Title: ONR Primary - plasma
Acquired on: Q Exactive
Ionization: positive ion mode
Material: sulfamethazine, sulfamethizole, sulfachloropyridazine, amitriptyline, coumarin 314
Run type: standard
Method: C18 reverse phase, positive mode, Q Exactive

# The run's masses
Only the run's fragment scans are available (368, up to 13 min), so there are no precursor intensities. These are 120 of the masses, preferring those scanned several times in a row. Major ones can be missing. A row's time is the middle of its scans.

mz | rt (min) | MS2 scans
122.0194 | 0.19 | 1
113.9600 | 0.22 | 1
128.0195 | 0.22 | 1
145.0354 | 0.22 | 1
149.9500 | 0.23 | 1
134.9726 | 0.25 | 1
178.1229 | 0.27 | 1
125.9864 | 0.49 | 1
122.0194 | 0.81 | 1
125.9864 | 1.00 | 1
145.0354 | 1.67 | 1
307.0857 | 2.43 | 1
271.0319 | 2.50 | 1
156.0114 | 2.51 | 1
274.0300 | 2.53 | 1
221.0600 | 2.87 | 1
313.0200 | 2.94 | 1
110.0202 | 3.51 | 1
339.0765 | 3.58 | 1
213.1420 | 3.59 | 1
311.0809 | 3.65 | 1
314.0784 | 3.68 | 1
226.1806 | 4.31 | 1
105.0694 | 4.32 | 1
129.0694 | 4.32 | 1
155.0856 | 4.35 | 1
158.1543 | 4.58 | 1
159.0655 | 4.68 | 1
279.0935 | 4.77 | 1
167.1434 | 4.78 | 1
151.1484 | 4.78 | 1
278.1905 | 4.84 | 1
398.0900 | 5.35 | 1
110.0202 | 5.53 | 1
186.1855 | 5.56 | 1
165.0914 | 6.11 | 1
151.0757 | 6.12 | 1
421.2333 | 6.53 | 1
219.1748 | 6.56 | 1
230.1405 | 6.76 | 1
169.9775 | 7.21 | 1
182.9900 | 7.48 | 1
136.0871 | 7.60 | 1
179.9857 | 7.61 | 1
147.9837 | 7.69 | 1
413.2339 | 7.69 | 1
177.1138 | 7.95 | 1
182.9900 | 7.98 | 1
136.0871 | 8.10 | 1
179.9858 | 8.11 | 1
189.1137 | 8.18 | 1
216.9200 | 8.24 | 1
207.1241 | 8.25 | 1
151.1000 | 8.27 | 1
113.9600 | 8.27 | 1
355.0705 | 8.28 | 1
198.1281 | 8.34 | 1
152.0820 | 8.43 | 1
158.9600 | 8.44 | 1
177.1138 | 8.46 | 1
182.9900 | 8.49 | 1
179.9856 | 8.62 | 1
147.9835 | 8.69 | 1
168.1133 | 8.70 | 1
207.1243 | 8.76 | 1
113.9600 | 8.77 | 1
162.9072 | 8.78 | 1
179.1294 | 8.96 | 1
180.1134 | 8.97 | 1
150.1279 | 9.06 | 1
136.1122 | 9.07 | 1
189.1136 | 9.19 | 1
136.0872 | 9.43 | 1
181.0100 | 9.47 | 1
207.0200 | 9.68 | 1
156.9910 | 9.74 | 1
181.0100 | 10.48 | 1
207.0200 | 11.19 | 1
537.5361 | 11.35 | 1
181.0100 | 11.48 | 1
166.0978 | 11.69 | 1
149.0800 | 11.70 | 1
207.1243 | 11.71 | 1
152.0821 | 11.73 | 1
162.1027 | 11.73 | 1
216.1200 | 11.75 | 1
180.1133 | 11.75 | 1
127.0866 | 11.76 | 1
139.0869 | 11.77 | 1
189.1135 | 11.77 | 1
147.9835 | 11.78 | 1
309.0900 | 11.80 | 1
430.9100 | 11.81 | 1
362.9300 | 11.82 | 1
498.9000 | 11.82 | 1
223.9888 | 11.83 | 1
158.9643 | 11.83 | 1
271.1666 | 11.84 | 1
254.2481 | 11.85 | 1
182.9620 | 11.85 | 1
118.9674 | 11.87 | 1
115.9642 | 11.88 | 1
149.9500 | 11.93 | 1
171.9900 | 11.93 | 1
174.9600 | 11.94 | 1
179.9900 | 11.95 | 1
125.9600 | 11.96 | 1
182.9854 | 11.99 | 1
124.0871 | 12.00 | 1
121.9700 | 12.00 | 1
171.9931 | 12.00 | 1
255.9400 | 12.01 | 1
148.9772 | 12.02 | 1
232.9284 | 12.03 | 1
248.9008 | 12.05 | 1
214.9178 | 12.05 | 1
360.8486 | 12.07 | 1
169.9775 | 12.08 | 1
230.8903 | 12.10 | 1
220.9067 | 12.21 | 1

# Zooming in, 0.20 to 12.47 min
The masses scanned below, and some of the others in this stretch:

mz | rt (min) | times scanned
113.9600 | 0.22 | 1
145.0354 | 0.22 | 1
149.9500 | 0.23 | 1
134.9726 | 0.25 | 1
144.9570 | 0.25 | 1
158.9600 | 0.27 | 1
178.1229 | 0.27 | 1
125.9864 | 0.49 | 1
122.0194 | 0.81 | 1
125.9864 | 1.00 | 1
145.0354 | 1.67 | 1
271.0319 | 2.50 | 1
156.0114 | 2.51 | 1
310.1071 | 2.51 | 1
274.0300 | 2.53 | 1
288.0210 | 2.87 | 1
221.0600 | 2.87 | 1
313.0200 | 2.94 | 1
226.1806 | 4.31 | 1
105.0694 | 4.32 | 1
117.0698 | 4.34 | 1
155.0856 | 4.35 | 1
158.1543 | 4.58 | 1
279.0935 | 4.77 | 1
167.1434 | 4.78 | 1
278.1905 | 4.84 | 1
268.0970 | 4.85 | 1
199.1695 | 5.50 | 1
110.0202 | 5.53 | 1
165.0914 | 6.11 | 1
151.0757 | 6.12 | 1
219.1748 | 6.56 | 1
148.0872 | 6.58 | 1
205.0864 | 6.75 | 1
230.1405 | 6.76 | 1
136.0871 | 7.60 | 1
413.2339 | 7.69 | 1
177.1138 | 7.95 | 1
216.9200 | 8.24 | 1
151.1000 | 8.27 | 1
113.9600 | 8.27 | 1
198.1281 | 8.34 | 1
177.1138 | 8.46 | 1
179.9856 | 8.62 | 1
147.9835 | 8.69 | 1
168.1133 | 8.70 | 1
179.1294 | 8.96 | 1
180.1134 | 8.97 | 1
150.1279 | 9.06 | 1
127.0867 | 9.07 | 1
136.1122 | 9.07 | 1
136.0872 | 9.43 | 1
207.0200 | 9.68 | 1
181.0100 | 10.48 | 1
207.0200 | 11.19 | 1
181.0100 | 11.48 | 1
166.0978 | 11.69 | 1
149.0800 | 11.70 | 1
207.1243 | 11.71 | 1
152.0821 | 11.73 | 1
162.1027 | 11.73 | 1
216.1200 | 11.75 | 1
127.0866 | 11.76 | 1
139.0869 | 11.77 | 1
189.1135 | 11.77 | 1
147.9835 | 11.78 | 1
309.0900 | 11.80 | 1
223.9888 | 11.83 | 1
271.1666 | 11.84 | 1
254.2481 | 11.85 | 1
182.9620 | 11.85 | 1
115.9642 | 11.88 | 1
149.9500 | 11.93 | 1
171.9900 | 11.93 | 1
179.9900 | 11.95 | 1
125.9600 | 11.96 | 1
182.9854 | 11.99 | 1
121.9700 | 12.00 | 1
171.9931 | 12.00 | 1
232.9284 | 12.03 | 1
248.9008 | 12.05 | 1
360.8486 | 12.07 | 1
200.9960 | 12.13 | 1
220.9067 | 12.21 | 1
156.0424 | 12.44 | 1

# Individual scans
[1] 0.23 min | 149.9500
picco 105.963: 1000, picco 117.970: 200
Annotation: Reads as inorganic or metal-containing ion. Confidence 0.80.

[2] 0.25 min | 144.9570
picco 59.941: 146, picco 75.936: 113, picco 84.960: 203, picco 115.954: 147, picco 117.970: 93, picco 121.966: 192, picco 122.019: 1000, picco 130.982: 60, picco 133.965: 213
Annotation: Reads as inorganic or metal-containing ion. Confidence 0.80.

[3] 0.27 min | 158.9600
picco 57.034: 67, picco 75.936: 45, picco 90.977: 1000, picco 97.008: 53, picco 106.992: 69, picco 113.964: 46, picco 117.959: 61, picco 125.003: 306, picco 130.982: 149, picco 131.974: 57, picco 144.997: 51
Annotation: Reads as inorganic or metal-containing ion. Confidence 0.80.

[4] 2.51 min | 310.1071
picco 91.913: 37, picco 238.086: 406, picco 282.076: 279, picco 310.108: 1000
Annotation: Ion C18H16NO4+, likely [M+H]+ of C18H15NO4; structure open. Confidence 0.88.
Fragment ions: 238.086 C15H12NO2+ (C3H4O2 lost); 282.076 C16H12NO4+ (C2H4 lost); 310.108 C18H16NO4+ precursor
Structure candidates for C18H15NO4 [M+H]+, most likely first: ethyl 4-(1,3-dioxo-4H-isoquinolin-2-yl)benzoate, CCOC(=O)c1ccc(N2C(=O)Cc3ccccc3C2=O)cc1 37%; ethyl 2-(4-hydroxyphenyl)-4-oxoquinoline-1-carboxylate, CCOC(=O)n1c(-c2ccc(O)cc2)cc(=O)c2ccccc21 7%; none of these 56%

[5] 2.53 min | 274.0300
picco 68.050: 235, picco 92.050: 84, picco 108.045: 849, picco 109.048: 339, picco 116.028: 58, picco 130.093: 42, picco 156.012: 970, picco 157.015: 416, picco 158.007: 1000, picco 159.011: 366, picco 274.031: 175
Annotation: Not annotated.

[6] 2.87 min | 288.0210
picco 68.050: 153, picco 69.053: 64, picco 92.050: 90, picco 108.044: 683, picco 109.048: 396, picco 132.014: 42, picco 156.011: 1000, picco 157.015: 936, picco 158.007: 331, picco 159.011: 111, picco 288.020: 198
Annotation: Tentatively Cc1onc(NS(=O)(=O)c2ccc(N)cc2)c1Cl (C10H10ClN3O3S, [M+H]+). Confidence 0.66.
Fragment ions: 68.050 C4H6N+; 92.050 C6H6N+; 108.044 C6H6NO+; 156.011 C6H6NO2S+; 288.020 C10H11ClN3O3S+ precursor
Structure candidates for C10H10ClN3O3S [M+H]+, most likely first: Cc1onc(NS(=O)(=O)c2ccc(N)cc2)c1Cl 66%; none of these 34%

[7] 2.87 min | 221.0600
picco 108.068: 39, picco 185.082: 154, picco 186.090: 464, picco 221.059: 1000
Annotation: Ion C10H10ClN4+, likely [M+H]+ of C10H9ClN4; structure open. A better scan would help confirm this. Confidence 0.77.
Fragment ions: 185.082 C10H9N4+ (HCl lost); 186.090 C10H10N4+•; 221.059 C10H10ClN4+ precursor
Structure candidates for C10H9ClN4 [M+H]+, most likely first: 4-N-(6-chloropyridazin-3-yl)benzene-1,4-diamine, Nc1ccc(Nc2ccc(Cl)nn2)cc1 21%; 4-N-(5-chloropyrimidin-2-yl)benzene-1,4-diamine, Nc1ccc(Nc2ncc(Cl)cn2)cc1 3%; none of these 76%

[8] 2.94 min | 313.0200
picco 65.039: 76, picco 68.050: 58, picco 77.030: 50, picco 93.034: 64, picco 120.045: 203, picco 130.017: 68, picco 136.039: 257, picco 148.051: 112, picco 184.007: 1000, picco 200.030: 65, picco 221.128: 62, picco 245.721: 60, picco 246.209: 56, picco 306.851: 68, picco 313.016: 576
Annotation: No confident match or formula.

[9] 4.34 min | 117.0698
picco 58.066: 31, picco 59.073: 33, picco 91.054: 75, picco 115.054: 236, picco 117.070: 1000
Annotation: Ion formula C9H9+; adduct and structure open.

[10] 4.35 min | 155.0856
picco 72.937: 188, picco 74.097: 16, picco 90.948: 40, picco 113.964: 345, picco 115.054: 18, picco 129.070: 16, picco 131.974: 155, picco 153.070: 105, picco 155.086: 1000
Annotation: Best ion formula, uncertain: C12H11+. Possibly formed in the source.

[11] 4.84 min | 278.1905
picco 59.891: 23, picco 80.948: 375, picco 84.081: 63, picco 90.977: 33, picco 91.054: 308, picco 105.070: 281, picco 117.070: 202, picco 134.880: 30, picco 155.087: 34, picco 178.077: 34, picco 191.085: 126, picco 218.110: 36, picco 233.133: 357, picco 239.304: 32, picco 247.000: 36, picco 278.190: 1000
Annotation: Ion formula C20H24N+; adduct and structure open. Confidence 1.00. Class: Dibenzocycloheptenes.
Fragment ions: 84.081 C5H10N+; 91.054 C7H7+; 105.070 C8H9+; 117.070 C9H9+; 191.085 C15H11+ (C5H13N lost); 233.133 C18H17+ (C2H7N lost); 278.190 C20H24N+ precursor

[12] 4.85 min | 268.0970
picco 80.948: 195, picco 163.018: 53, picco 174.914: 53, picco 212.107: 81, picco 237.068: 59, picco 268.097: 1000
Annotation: Best ion formula, uncertain: C16H14NO3+. A better scan would help confirm this.

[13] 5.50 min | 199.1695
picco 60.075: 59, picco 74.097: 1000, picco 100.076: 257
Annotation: Best ion formula, uncertain: C12H23O2+. Some main peaks are unassigned, so the spectrum may be mixed.

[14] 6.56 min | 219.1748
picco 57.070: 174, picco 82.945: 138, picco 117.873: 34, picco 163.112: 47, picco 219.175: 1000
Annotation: Ion C15H23O+, likely [M+H]+ of C15H22O; structure open. Confidence 0.89.
Fragment ions: 57.070 C4H9+; 163.112 C11H15O+ (C4H8 lost); 219.175 C15H23O+ precursor
Structure candidates, most likely first: 3,5-Di-tert-butylbenzaldehyde, CC(C)(C)c1cc(C=O)cc(C(C)(C)C)c1 as [M+H]+ 21%; 3,5-Di-tert-butyl-4-hydroxybenzyl alcohol, CC(C)(C)c1cc(CO)cc(C(C)(C)C)c1O as [M+H-H2O]+ 4%; 1-(4-tert-butylphenyl)-2,2-dimethylpropan-1-one, CC(C)(C)C(=O)c1ccc(C(C)(C)C)cc1 as [M+H]+ 4%; none of these 71%

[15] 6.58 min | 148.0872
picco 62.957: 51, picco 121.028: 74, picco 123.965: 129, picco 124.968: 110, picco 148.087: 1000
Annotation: Best ion formula, uncertain: C8H10N3+. A better scan would help confirm this.

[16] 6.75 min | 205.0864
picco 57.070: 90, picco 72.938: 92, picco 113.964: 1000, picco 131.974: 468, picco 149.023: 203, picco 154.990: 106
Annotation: Best ion formula, uncertain: C12H13O3+. This spectrum alone may not be enough to confirm it. Some main peaks are unassigned, so the spectrum may be mixed.

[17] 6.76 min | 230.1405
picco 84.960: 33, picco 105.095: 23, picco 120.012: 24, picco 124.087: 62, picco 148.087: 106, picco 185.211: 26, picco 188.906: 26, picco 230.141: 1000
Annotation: Ion formula C12H16N5+; adduct and structure open. Confidence 0.96. Class: Diazines. A better scan would help confirm this.
Fragment ions: 124.087 C6H10N3+; 148.087 C8H10N3+ (C4H6N2 lost); 230.141 C12H16N5+ precursor

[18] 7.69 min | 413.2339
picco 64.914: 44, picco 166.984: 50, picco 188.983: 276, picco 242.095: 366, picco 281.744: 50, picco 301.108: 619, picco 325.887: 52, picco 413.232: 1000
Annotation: Ion C20H38NaO5S+, likely [M+Na]+ of C20H38O5S; structure open. Confidence 0.72.
Fragment ions: 188.983 C4H6NaO5S+; 301.108 C12H22NaO5S+; 413.232 C20H38NaO5S+ precursor
Structure candidates for C20H38O5S [M+Na]+, most likely first: CCCCC(CC)COC(=O)CS(=O)CC(=O)OCC(CC)CCCC (in silico) 11%; none of these 89%

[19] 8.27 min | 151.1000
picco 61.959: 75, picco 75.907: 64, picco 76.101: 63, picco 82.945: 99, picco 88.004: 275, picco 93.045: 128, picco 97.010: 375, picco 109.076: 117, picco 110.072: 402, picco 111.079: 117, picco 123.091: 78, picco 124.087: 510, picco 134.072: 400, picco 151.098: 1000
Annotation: Not annotated.

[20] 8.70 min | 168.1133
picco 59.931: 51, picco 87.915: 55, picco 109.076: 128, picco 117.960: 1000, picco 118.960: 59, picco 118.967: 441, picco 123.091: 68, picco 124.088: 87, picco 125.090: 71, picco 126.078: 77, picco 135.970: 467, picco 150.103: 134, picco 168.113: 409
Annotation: Ion C8H14N3O+, likely [M+H]+ of C8H13N3O; structure open. Some main peaks are unassigned, so the spectrum may be mixed.

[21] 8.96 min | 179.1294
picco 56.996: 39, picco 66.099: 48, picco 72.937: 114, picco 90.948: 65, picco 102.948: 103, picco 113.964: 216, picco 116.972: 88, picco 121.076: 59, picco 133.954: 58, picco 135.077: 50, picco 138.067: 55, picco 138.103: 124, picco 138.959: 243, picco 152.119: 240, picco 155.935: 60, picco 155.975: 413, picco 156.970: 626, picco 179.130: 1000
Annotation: Losses from the precursor: HCN to 152.119.

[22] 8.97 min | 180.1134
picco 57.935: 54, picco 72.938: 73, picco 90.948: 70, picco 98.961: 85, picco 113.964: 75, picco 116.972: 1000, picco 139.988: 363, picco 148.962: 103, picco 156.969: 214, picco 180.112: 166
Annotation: Best ion formula, uncertain: C9H14N3O+. This spectrum alone may not be enough to confirm it. Some main peaks are unassigned, so the spectrum may be mixed.

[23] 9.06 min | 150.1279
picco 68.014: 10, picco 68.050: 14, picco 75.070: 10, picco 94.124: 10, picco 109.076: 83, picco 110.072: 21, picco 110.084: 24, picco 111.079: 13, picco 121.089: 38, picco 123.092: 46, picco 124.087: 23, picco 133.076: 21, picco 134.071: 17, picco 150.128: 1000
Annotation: Ion formula C10H16N+; adduct and structure open.

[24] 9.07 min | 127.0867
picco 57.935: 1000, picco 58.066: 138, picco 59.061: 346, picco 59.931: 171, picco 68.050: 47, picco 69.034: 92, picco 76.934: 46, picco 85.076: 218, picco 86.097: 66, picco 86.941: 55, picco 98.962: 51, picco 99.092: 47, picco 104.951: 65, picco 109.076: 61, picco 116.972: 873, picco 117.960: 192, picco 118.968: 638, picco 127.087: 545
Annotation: Ion C6H11N2O+, likely [M+H]+ of C6H10N2O; structure open. Some main peaks are unassigned, so the spectrum may be mixed.

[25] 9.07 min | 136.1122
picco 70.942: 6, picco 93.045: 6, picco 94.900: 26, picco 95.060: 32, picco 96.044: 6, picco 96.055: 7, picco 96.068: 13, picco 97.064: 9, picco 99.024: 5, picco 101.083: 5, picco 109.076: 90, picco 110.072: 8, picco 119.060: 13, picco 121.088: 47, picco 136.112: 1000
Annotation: Ion formula C9H14N+; adduct and structure open.

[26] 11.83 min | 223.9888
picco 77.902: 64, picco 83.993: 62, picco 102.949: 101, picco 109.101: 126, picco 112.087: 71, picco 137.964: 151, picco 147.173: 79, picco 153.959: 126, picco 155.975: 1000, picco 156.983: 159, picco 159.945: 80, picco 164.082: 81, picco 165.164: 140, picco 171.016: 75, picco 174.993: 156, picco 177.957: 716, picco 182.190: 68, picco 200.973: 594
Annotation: Reads as inorganic or metal-containing ion. Confidence 0.80.

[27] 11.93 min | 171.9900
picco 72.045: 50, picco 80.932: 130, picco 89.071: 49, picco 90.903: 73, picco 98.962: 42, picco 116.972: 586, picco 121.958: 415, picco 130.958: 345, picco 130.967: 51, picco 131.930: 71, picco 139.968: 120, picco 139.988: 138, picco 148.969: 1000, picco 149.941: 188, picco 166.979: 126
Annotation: Reads as inorganic or metal-containing ion. Confidence 0.80.

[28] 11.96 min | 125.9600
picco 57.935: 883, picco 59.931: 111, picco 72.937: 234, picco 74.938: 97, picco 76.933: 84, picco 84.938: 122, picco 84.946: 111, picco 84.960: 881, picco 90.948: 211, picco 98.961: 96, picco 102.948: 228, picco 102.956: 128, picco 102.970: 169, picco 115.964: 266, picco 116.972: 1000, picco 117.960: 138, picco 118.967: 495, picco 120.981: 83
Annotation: Reads as inorganic or metal-containing ion. Confidence 0.80.

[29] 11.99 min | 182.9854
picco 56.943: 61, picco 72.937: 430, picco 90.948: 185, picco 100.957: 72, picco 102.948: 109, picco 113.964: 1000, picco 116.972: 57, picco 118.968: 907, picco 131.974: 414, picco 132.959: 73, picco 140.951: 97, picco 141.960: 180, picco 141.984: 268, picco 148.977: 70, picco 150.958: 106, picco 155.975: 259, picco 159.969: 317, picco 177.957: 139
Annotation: Reads as inorganic or metal-containing ion. Confidence 0.80.

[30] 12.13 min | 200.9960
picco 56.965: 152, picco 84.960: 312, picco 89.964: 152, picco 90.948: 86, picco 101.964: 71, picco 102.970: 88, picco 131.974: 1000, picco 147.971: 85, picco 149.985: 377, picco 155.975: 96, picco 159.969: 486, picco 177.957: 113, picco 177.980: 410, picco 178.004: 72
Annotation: Reads as inorganic or metal-containing ion. Confidence 0.80.

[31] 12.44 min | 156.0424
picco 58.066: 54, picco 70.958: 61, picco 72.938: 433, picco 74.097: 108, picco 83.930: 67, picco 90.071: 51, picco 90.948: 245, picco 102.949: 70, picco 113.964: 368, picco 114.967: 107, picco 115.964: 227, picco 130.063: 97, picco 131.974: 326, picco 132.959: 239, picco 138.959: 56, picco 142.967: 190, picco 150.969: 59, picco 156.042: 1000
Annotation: Losses from the precursor: H3PO4 to 58.066.

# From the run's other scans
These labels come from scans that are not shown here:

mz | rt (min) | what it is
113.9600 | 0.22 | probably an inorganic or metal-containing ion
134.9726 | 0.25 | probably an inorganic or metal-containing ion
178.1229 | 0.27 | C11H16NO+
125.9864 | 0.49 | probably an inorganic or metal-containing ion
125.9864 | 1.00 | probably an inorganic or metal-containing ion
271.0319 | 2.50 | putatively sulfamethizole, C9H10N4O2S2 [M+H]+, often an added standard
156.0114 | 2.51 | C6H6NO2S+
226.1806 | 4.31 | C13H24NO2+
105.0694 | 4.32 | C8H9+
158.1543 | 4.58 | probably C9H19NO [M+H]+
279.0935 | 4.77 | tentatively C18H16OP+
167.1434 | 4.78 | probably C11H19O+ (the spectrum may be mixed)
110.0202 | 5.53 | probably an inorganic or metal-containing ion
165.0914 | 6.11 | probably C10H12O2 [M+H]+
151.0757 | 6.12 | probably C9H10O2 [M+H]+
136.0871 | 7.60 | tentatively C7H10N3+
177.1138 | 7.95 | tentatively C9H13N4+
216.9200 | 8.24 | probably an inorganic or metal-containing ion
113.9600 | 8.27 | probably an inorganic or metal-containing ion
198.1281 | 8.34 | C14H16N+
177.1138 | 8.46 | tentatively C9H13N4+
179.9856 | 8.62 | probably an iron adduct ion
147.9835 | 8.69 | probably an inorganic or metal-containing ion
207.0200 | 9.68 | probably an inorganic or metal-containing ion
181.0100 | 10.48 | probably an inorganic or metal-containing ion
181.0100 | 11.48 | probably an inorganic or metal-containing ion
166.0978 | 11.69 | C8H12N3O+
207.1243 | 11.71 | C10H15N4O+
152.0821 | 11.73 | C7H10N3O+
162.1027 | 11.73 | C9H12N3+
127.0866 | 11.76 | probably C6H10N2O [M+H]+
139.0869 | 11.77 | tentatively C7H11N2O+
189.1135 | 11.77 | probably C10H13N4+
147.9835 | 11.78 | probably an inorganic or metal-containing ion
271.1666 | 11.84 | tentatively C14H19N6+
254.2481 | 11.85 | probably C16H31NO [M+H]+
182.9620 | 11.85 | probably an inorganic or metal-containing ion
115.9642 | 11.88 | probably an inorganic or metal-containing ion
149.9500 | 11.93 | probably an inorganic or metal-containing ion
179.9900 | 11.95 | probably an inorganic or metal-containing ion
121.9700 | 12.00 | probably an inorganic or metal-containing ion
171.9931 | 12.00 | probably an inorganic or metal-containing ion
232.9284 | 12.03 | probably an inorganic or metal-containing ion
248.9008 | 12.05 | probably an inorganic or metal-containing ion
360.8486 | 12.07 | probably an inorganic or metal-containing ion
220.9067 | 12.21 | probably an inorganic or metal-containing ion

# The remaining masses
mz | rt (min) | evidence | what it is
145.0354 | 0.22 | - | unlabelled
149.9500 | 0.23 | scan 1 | probably an inorganic or metal-containing ion
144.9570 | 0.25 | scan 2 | probably an inorganic or metal-containing ion
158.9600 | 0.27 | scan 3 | probably an inorganic or metal-containing ion
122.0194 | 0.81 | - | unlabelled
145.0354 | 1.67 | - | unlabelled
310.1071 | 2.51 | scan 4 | probably C18H15NO4 [M+H]+
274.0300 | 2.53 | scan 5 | unlabelled
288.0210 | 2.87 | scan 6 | tentatively Cc1onc(NS(=O)(=O)c2ccc(N)cc2)c1Cl, C10H10ClN3O3S [M+H]+, often an added standard
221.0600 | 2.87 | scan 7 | probably C10H9ClN4 [M+H]+
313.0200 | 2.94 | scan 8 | unlabelled
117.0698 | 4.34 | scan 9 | probably C9H9+
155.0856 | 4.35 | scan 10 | tentatively C12H11+
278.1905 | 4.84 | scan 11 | C20H24N+
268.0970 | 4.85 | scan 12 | tentatively C16H14NO3+
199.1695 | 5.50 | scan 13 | tentatively C12H23O2+ (the spectrum may be mixed)
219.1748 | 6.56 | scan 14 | probably C15H22O [M+H]+
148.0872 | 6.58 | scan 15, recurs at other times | tentatively C8H10N3+ (perhaps background, or a peak's tail)
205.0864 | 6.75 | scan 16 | tentatively C12H13O3+ (the spectrum may be mixed)
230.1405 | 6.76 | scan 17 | probably C12H16N5+
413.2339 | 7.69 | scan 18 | probably C20H38O5S [M+Na]+
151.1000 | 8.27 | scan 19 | unlabelled
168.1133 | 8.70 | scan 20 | probably C8H13N3O [M+H]+ (the spectrum may be mixed)
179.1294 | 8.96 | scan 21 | unlabelled
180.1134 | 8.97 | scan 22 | tentatively C9H14N3O+ (the spectrum may be mixed)
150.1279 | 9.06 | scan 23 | probably C10H16N+
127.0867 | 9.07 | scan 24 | probably C6H10N2O [M+H]+ (the spectrum may be mixed)
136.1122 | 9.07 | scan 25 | probably C9H14N+
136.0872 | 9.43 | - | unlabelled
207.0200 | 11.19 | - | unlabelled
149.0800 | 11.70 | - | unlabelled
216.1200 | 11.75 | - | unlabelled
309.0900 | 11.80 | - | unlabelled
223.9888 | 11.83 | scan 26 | probably an inorganic or metal-containing ion
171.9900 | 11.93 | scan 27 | probably an inorganic or metal-containing ion
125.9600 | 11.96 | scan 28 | probably an inorganic or metal-containing ion
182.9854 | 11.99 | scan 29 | probably an inorganic or metal-containing ion
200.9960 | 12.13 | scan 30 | probably an inorganic or metal-containing ion
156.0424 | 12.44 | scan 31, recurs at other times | unlabelled (perhaps background, or a peak's tail)